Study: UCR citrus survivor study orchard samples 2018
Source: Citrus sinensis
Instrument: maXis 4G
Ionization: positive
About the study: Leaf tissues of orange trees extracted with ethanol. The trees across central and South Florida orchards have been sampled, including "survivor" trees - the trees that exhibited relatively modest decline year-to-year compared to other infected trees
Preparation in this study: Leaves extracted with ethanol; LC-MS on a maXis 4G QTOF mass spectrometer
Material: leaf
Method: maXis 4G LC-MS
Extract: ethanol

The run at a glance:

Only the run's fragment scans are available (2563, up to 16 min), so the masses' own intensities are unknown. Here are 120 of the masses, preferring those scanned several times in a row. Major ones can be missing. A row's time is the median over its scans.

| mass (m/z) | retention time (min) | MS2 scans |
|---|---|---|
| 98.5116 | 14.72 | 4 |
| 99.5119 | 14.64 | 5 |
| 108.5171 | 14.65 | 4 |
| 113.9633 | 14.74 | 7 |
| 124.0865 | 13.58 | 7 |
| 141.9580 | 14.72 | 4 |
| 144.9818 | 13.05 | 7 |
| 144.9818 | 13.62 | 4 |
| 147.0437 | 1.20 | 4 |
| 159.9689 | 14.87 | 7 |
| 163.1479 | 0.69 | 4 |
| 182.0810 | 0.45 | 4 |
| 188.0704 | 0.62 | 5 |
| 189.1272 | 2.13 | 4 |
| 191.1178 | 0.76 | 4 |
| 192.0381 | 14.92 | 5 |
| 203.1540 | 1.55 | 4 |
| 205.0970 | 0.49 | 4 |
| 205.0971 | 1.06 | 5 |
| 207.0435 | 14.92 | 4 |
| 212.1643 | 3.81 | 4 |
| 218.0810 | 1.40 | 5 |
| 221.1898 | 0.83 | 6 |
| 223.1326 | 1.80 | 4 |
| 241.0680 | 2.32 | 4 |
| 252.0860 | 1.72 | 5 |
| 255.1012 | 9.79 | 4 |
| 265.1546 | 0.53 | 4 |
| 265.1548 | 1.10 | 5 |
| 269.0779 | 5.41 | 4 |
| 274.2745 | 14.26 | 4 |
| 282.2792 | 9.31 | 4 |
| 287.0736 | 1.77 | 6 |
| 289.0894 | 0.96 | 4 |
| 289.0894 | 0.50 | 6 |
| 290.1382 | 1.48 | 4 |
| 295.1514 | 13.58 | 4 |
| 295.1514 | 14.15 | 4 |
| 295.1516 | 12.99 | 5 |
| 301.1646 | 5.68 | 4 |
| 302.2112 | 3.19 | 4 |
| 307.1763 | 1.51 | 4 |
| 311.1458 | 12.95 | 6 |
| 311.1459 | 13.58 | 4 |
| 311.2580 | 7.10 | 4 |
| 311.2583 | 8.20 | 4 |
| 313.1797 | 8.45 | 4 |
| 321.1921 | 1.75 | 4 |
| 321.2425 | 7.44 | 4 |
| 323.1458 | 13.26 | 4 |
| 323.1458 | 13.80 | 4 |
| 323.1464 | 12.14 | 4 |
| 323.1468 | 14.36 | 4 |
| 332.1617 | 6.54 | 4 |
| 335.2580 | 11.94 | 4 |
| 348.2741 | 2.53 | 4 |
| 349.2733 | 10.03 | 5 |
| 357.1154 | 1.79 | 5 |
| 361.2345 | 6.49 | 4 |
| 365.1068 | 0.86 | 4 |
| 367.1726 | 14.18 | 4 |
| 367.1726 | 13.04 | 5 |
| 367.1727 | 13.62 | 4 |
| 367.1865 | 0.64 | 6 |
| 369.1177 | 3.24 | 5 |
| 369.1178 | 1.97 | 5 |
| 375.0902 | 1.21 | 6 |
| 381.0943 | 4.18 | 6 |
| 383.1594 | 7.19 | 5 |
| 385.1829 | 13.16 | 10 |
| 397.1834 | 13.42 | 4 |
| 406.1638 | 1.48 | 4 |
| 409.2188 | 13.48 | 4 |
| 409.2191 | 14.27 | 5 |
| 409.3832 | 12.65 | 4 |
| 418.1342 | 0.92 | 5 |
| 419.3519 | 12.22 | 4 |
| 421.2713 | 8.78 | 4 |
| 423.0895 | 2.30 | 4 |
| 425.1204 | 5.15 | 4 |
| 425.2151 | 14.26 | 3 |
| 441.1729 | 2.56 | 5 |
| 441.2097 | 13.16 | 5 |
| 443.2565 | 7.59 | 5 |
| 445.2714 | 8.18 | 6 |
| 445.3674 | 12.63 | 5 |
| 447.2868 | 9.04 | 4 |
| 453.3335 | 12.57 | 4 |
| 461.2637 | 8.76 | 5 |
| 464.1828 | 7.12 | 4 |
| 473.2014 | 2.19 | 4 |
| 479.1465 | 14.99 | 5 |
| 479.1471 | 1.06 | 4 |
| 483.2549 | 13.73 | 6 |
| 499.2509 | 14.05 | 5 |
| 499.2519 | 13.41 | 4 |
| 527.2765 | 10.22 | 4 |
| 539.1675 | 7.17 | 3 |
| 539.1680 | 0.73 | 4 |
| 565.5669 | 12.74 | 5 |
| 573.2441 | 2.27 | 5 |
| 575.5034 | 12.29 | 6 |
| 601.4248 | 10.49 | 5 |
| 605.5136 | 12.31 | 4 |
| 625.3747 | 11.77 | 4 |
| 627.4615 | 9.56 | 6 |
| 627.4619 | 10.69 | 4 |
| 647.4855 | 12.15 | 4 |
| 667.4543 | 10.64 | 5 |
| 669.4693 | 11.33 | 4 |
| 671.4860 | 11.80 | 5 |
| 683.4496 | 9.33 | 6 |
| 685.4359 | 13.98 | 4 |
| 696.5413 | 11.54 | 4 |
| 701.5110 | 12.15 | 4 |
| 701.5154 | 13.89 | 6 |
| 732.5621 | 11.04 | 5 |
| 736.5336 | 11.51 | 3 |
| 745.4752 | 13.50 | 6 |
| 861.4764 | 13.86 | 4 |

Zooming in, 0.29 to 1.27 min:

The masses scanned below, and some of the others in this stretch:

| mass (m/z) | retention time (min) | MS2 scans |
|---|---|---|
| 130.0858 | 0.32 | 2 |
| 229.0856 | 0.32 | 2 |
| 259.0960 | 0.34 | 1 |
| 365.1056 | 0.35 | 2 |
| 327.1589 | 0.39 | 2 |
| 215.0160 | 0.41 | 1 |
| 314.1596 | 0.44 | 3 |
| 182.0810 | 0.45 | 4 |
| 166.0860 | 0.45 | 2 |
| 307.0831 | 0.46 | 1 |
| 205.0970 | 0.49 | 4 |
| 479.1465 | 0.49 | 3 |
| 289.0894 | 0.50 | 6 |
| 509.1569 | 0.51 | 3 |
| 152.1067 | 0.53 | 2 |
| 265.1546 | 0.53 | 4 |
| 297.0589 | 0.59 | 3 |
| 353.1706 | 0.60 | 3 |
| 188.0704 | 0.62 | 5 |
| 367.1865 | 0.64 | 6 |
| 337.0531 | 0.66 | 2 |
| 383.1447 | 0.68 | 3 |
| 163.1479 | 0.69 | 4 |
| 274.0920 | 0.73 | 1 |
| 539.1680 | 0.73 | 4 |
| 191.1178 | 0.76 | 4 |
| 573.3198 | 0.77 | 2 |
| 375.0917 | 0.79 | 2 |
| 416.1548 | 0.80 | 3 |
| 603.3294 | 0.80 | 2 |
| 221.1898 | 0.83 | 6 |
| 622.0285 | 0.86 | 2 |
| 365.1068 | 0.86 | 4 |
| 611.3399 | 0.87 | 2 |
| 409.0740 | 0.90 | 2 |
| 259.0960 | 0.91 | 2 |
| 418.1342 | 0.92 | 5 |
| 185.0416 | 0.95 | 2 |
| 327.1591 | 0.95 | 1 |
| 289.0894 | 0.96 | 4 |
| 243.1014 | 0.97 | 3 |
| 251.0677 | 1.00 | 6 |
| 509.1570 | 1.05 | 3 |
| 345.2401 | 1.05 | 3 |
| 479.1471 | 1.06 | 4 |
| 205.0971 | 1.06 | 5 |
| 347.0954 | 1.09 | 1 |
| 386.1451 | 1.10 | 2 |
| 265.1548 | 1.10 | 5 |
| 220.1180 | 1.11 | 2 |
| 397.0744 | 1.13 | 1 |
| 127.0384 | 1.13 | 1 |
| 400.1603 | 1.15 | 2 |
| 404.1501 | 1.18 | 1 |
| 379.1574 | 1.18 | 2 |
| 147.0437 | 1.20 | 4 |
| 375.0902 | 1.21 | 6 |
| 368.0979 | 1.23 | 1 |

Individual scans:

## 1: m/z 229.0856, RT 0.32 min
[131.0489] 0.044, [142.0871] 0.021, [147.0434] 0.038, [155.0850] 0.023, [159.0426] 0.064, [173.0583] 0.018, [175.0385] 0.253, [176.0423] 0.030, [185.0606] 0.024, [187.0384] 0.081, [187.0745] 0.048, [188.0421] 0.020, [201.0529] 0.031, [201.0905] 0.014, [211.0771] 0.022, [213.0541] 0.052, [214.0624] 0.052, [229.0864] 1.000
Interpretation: Ion C14H13O3+, likely [M+H]+ of C14H12O3; structure open. Confidence 0.97.
Structure candidates for C14H12O3 [M+H]+, most likely first: Seselin, CC1(C)C=Cc2c(ccc3ccc(=O)oc23)O1, p=0.19; Xanthyletin, CC1(C)C=Cc2cc3ccc(=O)oc3cc2O1, p=0.11; none of these, p=0.70
Assigned peaks: 131.0489 = C9H7O+ (C5H6O2 lost); 147.0434 = C9H7O2+ (C5H6O lost); 155.0850 = C12H11+ (C2H2O3 lost); 159.0426 = C10H7O2+ (C4H6O lost); 173.0583 = C11H9O2+ (C3H4O lost); 175.0385 = C10H7O3+ (C4H6 lost); 187.0384 = C11H7O3+ (C3H6 lost); 187.0745 = C12H11O2+ (C2H2O lost); 201.0529 = C12H9O3+ (C2H4 lost); 201.0905 = C13H13O2+ (CO lost); 213.0541 = C13H9O3+ (CH4 lost); 214.0624 = C13H10O3+•; 229.0864 = C14H13O3+ precursor

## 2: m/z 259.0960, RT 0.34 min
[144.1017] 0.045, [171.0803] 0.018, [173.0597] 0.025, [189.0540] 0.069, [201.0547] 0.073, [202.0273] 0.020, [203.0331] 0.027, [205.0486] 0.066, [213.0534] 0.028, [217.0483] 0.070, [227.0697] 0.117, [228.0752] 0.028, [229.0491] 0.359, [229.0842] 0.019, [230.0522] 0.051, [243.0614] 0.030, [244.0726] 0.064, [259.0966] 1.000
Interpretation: Ion C15H15O4+, likely [M+H]+ of C15H14O4; structure open. Confidence 0.90. Class: Coumarins and derivatives.
Structure candidates for C15H14O4 [M+H]+, most likely first: Xanthoxyletin, COc1c2c(cc3oc(=O)ccc13)OC(C)(C)C=C2, p=0.24; 5-Methoxyseselin, COc1cc2c(c3oc(=O)ccc13)C=CC(C)(C)O2, p=0.07; none of these, p=0.69
Assigned peaks: 171.0803 = C12H11O+ (C3H4O3 lost); 173.0597 = C11H9O2+ (C4H6O2 lost); 189.0540 = C11H9O3+ (C4H6O lost); 201.0547 = C12H9O3+ (C3H6O lost); 203.0331 = C11H7O4+ (C4H8 lost); 205.0486 = C11H9O4+ (C4H6 lost); 213.0534 = C13H9O3+ (C2H6O lost); 217.0483 = C12H9O4+ (C3H6 lost); 227.0697 = C14H11O3+ (CH4O lost); 229.0491 = C13H9O4+ (C2H6 lost); 229.0842 = C14H13O3+ (CH2O lost); 244.0726 = C14H12O4+•; 259.0966 = C15H15O4+ precursor

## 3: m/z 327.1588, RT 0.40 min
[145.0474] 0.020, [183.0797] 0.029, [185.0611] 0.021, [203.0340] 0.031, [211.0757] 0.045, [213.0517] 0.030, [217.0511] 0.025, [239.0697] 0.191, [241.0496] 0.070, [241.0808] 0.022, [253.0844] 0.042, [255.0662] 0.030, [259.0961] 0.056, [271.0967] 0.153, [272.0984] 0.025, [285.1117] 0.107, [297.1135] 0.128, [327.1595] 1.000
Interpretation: Ion C20H23O4+, likely [M+H]+ of C20H22O4; structure open. Confidence 0.98.
Structure candidates for C20H22O4 [M+H]+, most likely first: Dentatin, C=CC(C)(C)c1c2c(c(OC)c3ccc(=O)oc13)C=CC(C)(C)O2, p=0.29; C=CC(C)(C)c1c(OC)c2c(c3ccc(=O)oc13)OC(C)(C)C=C2, p=0.17; none of these, p=0.54
Assigned peaks: 183.0797 = C13H11O+; 203.0340 = C11H7O4+; 239.0697 = C15H11O3+ (C5H12O lost); 241.0496 = C14H9O4+ (C6H14 lost); 253.0844 = C16H13O3+ (C4H10O lost); 259.0961 = C15H15O4+ (C5H8 lost); 271.0967 = C16H15O4+ (C4H8 lost); 285.1117 = C17H17O4+ (C3H6 lost); 327.1595 = C20H23O4+ precursor

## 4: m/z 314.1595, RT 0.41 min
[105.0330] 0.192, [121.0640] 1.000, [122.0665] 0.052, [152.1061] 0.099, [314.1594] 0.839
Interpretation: Composition C15H24NO6+; not identified further. Confidence 0.96.
Assigned peaks: 105.0330 = C7H5O+; 121.0640 = C8H9O+; 152.1061 = C9H14NO+; 314.1594 = C15H24NO6+ precursor

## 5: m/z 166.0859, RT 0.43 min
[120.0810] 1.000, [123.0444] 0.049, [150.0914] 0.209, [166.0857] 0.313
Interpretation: Level 2: Phenylalanine | C9H11NO2 | [M+H]+ | NC(Cc1ccccc1)C(=O)O. Class: Carboxylic acids and derivatives.
Assigned peaks: 120.0810 = C8H10N+ (CH2O2 lost); 166.0857 = C9H12NO2+ precursor

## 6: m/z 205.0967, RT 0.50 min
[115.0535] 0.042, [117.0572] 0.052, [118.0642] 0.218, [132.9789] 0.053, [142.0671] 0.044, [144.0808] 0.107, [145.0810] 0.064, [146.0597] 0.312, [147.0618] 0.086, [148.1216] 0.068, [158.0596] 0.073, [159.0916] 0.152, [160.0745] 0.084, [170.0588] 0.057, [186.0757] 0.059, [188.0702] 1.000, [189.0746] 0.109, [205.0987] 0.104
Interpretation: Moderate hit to Tryptophan, NC(Cc1c[nH]c2ccccc12)C(=O)O; C11H12N2O2 as [M+H]+. The formula is firmer than the structure. The isomer O=C(O)CNCc1c[nH]c2ccccc12 fits about as well. Belongs to Organoheterocyclic compounds / Indoles and derivatives.
Assigned peaks: 115.0535 = C9H7+ (C2H6N2O2 lost); 118.0642 = C8H8N+ (C3H5NO2 lost); 144.0808 = C10H10N+ (CH3NO2 lost); 146.0597 = C9H8NO+ (C2H5NO lost); 159.0916 = C10H11N2+ (CH2O2 lost); 160.0745 = C10H10NO+ (CH3NO lost); 170.0588 = C11H8NO+ (H2O + NH3 lost); 188.0702 = C11H10NO2+ (NH3 lost); 205.0987 = C11H13N2O2+ precursor

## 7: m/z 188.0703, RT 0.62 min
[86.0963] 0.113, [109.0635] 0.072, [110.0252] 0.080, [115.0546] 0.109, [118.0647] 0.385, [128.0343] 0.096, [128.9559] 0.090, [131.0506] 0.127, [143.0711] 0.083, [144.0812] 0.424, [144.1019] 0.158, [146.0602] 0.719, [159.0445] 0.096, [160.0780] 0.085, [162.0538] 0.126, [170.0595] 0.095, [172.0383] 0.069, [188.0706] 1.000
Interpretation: Composition C11H10NO2+; not identified further. Confidence 1.00.
Assigned peaks: 115.0546 = C9H7+ (C2H3NO2 lost); 118.0647 = C8H8N+ (C3H2O2 lost); 144.0812 = C10H10N+ (CO2 lost); 146.0602 = C9H8NO+ (C2H2O lost); 162.0538 = C9H8NO2+ (C2H2 lost); 170.0595 = C11H8NO+ (H2O lost); 172.0383 = C10H6NO2+ (CH4 lost); 188.0706 = C11H10NO2+ precursor

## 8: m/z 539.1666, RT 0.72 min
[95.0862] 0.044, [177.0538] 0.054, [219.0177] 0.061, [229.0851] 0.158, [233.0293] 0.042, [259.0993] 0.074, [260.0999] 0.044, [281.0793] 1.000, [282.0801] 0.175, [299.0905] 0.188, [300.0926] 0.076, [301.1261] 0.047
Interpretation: Composition C30H28NaO8+; not identified further. Confidence 0.93.
Assigned peaks: 95.0862 = C7H11+; 177.0538 = C10H9O3+; 229.0851 = C14H13O3+; 233.0293 = C8H9O8+; 281.0793 = C17H13O4+; 299.0905 = C17H15O5+

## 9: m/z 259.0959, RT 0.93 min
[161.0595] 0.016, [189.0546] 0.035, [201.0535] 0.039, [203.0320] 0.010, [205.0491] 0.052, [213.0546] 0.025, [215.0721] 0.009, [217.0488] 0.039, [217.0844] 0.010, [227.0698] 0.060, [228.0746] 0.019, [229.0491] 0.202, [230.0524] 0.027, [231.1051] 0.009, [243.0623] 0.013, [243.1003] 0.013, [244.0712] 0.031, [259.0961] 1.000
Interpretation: Composition C15H15O4+; not identified further. Confidence 1.00. Class: Coumarins and derivatives.
Assigned peaks: 161.0595 = C10H9O2+ (C5H6O2 lost); 189.0546 = C11H9O3+ (C4H6O lost); 201.0535 = C12H9O3+ (C3H6O lost); 205.0491 = C11H9O4+ (C4H6 lost); 213.0546 = C13H9O3+ (C2H6O lost); 217.0488 = C12H9O4+ (C3H6 lost); 217.0844 = C13H13O3+ (C2H2O lost); 227.0698 = C14H11O3+ (CH4O lost); 229.0491 = C13H9O4+ (C2H6 lost); 244.0712 = C14H12O4+•; 259.0961 = C15H15O4+ precursor

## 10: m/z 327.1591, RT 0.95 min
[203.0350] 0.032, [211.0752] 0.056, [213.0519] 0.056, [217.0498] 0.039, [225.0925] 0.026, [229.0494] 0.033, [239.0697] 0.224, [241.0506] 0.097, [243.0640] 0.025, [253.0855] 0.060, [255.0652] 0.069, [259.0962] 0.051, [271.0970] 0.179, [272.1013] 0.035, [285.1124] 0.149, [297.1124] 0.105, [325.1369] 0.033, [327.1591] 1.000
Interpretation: Ion C20H23O4+, likely [M+H]+ of C20H22O4; structure open. Confidence 0.98.
Structure candidates for C20H22O4 [M+H]+, most likely first: Dentatin, C=CC(C)(C)c1c2c(c(OC)c3ccc(=O)oc13)C=CC(C)(C)O2, p=0.29; C=CC(C)(C)c1c(OC)c2c(c3ccc(=O)oc13)OC(C)(C)C=C2, p=0.17; none of these, p=0.54
Assigned peaks: 211.0752 = C14H11O2+; 217.0498 = C12H9O4+; 229.0494 = C13H9O4+ (C7H14 lost); 239.0697 = C15H11O3+ (C5H12O lost); 243.0640 = C14H11O4+ (C6H12 lost); 253.0855 = C16H13O3+ (C4H10O lost); 255.0652 = C15H11O4+ (C5H12 lost); 259.0962 = C15H15O4+ (C5H8 lost); 285.1124 = C17H17O4+ (C3H6 lost); 297.1124 = C18H17O4+ (C2H6 lost); 327.1591 = C20H23O4+ precursor

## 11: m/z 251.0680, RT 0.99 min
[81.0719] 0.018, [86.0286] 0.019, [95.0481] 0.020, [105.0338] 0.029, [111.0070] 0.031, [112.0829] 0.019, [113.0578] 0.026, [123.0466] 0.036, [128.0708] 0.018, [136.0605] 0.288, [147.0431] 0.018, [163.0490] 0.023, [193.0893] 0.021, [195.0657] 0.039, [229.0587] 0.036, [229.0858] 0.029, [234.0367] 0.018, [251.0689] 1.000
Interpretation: Low-mass fragments fit 128.0708 C6H10NO2+, 111.0070 C5H3O3+.

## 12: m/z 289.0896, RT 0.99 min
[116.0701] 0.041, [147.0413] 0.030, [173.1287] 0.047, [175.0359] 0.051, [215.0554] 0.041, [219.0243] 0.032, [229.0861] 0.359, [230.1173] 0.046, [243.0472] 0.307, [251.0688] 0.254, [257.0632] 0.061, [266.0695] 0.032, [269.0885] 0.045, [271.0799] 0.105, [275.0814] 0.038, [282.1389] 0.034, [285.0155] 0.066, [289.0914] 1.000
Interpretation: Neutral losses: CH4O to 257.0632, C2H6O to 243.0472. Low-mass fragments fit 116.0701 C5H10NO2+.

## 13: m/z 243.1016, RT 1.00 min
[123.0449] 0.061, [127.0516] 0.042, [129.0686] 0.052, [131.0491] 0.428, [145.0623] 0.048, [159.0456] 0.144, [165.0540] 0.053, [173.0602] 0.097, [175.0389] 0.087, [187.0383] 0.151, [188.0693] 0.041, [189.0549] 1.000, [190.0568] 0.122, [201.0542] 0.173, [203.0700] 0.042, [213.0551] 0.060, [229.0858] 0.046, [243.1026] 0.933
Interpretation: Neutral losses: C3H6 to 201.0542, C4H8 to 187.0383. Low-mass fragments fit 129.0686 C10H9+.

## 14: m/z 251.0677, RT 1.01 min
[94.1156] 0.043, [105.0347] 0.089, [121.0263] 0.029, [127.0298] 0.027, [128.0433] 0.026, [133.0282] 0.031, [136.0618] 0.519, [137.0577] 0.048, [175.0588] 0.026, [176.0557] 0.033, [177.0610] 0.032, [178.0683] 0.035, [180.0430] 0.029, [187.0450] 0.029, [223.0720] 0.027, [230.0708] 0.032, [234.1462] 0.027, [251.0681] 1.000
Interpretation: Tentative composition C14H12NaO3+. Another ion of the same compound would help confirm this.

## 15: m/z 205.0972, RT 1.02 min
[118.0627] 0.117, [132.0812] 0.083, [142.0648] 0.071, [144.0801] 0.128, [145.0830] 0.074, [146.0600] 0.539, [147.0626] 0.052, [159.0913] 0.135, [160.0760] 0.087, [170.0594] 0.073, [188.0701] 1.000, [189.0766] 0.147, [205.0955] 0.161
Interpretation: Likely Tryptophan, NC(Cc1c[nH]c2ccccc12)C(=O)O (C11H12N2O2, [M+H]+). Confidence 0.87. Class: Indoles and derivatives. A better scan would help confirm this.
Structure candidates for C11H12N2O2 [M+H]+, most likely first: Tryptophan, NC(Cc1c[nH]c2ccccc12)C(=O)O, p=0.87; none of these, p=0.13
Assigned peaks: 132.0812 = C9H10N+ (*Cc1c[nH]c2ccccc12); 142.0648 = C10H8N+ (CH5NO2 lost); 144.0801 = C10H10N+ (CH3NO2 lost); 146.0600 = C9H8NO+ (C2H5NO lost); 159.0913 = C10H11N2+ tryptophan immonium; 160.0760 = C10H10NO+ (CH3NO lost); 170.0594 = C11H8NO+ (H2O + NH3 lost); 188.0701 = C11H10NO2+ (NH3 lost); 205.0955 = C11H13N2O2+ precursor

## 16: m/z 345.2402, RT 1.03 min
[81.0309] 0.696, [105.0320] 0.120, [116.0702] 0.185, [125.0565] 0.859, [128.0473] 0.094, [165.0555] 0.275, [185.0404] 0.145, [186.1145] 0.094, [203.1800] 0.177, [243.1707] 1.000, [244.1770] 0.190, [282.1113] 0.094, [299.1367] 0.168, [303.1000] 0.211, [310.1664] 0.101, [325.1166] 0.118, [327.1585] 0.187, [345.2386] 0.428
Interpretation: Tentative composition C20H34NaO3+. Confidence 0.59.
Assigned peaks: 81.0309 = C3H6NaO+; 125.0565 = C5H10NaO2+; 243.1707 = C15H24NaO+; 345.2386 = C20H34NaO3+ precursor

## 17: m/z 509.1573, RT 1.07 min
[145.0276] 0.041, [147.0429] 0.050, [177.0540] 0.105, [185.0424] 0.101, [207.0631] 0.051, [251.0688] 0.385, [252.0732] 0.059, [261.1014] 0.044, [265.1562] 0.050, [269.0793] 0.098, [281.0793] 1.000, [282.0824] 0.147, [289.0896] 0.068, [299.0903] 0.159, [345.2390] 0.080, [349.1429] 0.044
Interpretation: No annotation.

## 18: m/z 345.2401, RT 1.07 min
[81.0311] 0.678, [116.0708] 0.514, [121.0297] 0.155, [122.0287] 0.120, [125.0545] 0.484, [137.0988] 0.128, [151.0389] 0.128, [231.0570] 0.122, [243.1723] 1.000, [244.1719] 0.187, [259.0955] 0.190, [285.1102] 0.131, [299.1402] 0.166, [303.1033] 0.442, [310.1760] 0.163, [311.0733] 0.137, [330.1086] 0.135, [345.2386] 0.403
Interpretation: Tentative composition C20H34NaO3+. Much of the strong signal is not assigned to this ion.

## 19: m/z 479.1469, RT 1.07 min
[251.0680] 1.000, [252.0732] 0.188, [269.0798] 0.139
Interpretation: Tentative composition C28H24NaO6+. A better scan would help confirm this. Confidence 0.87.
Assigned peaks: 251.0680 = C14H12NaO3+; 269.0798 = C16H13O4+

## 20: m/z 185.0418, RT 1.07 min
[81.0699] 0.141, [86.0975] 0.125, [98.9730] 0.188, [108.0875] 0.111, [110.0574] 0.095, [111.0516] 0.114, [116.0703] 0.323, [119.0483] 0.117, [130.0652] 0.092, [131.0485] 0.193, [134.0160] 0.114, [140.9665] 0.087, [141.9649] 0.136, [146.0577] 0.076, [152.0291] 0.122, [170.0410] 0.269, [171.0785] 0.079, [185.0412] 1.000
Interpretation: Unassigned.

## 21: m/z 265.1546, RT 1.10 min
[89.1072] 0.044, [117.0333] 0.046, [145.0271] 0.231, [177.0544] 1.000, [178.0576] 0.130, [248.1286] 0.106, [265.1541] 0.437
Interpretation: Feruloylputrescine, C14H20N2O3, [M+H]+, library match (level 2). SMILES COc1cc(C=CC(=O)NCCCCN)ccc1O. Compound class: Phenylpropanoids and polyketides > Cinnamic acids and derivatives.
Assigned peaks: 89.1072 = C4H13N2+ (*NCCCCN); 117.0333 = C8H5O+; 145.0271 = C9H5O2+; 177.0544 = C10H9O3+ feruloyl acylium; 265.1541 = C14H21N2O3+ precursor

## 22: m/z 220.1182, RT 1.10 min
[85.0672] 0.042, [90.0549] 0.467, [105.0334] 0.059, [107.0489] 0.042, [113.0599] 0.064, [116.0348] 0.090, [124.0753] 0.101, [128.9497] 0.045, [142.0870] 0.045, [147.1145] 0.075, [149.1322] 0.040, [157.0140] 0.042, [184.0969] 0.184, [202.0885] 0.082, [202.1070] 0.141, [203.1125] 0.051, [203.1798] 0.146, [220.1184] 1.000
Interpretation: [M+H]+ of C9H17NO5; best candidate, uncertain: pantothenic acid, CC(C)(CO)C(O)C(=O)NCCC(=O)O. Confidence 0.58.
Structure candidates for C9H17NO5 [M+H]+, most likely first: pantothenic acid, CC(C)(CO)C(O)C(=O)NCCC(=O)O, p=0.58; none of these, p=0.42
Assigned peaks: 90.0549 = C3H8NO2+; 105.0334 = C7H5O+; 107.0489 = C7H7O+; 113.0599 = C6H9O2+; 124.0753 = C7H10NO+; 184.0969 = C9H14NO3+ (2 H2O lost); 202.1070 = C9H16NO4+ (H2O lost); 220.1184 = C9H18NO5+ precursor

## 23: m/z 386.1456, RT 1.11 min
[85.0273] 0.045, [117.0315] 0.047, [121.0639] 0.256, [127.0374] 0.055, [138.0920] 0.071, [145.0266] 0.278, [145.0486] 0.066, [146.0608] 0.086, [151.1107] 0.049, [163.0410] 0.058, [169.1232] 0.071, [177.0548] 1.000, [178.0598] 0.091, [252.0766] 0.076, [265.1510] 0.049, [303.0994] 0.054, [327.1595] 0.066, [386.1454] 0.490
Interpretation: Composition C17H24NO9+; not identified further. A better scan would help confirm this. Confidence 0.96.
Structure candidates for C17H20O9 [M+NH4]+, most likely first: 3-O-Feruloylquinic acid, COc1cc(C=CC(=O)OC2CC(O)(C(=O)O)CC(O)C2O)ccc1O, p=0.09; COc1cc(C=CC(=O)OC2CCC(O)(O)C(O)(C(=O)O)C2)ccc1O, p=0.03; COc1cc(C=CC(=O)OC2CC(O)(OC=O)CC(O)C2O)ccc1O, p=0.03; none of these, p=0.85
Assigned peaks: 85.0273 = C4H5O2+; 121.0639 = C8H9O+; 145.0486 = C6H9O4+; 151.1107 = C10H15O+; 177.0548 = C10H9O3+; 386.1454 = C17H24NO9+ precursor

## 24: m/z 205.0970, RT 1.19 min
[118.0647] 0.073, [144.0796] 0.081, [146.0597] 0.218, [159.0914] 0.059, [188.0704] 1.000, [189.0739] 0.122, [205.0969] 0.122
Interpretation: C11H12N2O2, seen as [M+H]+. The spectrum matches Tryptophan, c12ccccc1[nH]cc2CC(N)C(=O)O (MSI level 2). Ambiguous: O=C(O)CNCc1c[nH]c2ccccc12 fits too. Class: Organoheterocyclic compounds / Indoles and derivatives.
Assigned peaks: 118.0647 = C8H8N+ (C3H5NO2 lost); 144.0796 = C10H10N+ (CH3NO2 lost); 146.0597 = C9H8NO+ (C2H5NO lost); 159.0914 = C10H11N2+ (CH2O2 lost); 188.0704 = C11H10NO2+ (NH3 lost); 205.0969 = C11H13N2O2+ precursor

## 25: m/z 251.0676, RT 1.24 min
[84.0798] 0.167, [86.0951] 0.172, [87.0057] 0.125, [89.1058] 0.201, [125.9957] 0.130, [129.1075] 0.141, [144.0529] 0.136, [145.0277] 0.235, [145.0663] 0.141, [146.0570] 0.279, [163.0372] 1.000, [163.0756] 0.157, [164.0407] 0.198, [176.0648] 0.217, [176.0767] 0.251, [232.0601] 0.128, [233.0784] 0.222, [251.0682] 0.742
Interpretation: Low-mass fragments fit 84.0798 C5H10N+. Possible markers: 84.0798 (lysine or pipecolate immonium).

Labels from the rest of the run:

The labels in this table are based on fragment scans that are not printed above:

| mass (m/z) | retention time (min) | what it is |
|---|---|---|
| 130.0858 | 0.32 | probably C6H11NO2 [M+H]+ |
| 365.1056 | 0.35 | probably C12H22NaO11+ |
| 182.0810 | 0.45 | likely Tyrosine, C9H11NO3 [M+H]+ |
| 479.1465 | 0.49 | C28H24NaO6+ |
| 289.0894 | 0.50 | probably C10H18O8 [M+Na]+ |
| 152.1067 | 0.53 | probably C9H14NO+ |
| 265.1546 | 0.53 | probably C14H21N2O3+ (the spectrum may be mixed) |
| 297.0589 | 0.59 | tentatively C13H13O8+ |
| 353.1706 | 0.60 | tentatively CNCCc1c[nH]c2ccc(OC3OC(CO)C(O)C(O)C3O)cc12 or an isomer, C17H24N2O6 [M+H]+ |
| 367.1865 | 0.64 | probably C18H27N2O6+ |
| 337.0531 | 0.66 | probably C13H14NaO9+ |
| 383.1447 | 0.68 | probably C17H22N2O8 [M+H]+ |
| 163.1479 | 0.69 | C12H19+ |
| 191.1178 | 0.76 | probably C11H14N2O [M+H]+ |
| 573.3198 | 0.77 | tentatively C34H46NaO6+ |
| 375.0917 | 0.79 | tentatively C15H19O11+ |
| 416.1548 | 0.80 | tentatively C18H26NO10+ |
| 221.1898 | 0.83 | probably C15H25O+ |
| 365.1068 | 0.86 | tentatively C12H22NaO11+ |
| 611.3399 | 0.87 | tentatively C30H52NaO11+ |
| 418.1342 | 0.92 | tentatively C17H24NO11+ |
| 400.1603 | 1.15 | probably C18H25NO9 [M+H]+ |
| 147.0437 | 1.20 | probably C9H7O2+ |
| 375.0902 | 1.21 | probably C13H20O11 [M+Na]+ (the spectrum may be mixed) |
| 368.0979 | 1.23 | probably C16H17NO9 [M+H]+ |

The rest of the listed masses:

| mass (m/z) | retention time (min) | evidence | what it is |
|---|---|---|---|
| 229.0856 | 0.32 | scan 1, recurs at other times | probably C14H12O3 [M+H]+ (perhaps background, or a peak's tail) |
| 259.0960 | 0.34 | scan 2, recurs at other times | probably C15H14O4 [M+H]+ (perhaps background, or a peak's tail) |
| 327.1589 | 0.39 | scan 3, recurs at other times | probably C20H22O4 [M+H]+ (perhaps background, or a peak's tail) |
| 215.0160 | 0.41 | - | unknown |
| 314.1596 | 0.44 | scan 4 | C15H24NO6+ |
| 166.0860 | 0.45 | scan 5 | putatively Phenylalanine, C9H11NO2 [M+H]+ |
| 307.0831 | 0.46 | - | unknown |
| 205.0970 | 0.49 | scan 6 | tentatively Tryptophan or an isomer, C11H12N2O2 [M+H]+ |
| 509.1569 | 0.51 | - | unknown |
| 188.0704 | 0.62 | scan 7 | C11H10NO2+ |
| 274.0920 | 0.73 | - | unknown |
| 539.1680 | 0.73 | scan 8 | C30H28NaO8+ |
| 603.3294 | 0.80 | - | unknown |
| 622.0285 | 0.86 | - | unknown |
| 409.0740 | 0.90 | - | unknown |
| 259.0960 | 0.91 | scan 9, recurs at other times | C15H15O4+ (perhaps background, or a peak's tail) |
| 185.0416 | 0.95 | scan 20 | unknown |
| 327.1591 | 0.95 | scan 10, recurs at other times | probably C20H22O4 [M+H]+ (perhaps background, or a peak's tail) |
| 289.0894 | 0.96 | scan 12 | unknown |
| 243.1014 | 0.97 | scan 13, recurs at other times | unknown (perhaps background, or a peak's tail) |
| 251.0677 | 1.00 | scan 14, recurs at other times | tentatively C14H12NaO3+ (perhaps background, or a peak's tail) |
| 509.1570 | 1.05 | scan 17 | unknown |
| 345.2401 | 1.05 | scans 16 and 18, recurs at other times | tentatively C20H34NaO3+ (perhaps background, or a peak's tail) |
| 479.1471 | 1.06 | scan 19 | tentatively C28H24NaO6+ |
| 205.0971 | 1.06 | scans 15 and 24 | likely Tryptophan, C11H12N2O2 [M+H]+ |
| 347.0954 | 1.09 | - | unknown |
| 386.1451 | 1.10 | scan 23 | probably C17H24NO9+ |
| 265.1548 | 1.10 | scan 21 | putatively Feruloylputrescine, C14H20N2O3 [M+H]+ |
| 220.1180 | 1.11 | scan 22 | tentatively pantothenic acid, C9H17NO5 [M+H]+ |
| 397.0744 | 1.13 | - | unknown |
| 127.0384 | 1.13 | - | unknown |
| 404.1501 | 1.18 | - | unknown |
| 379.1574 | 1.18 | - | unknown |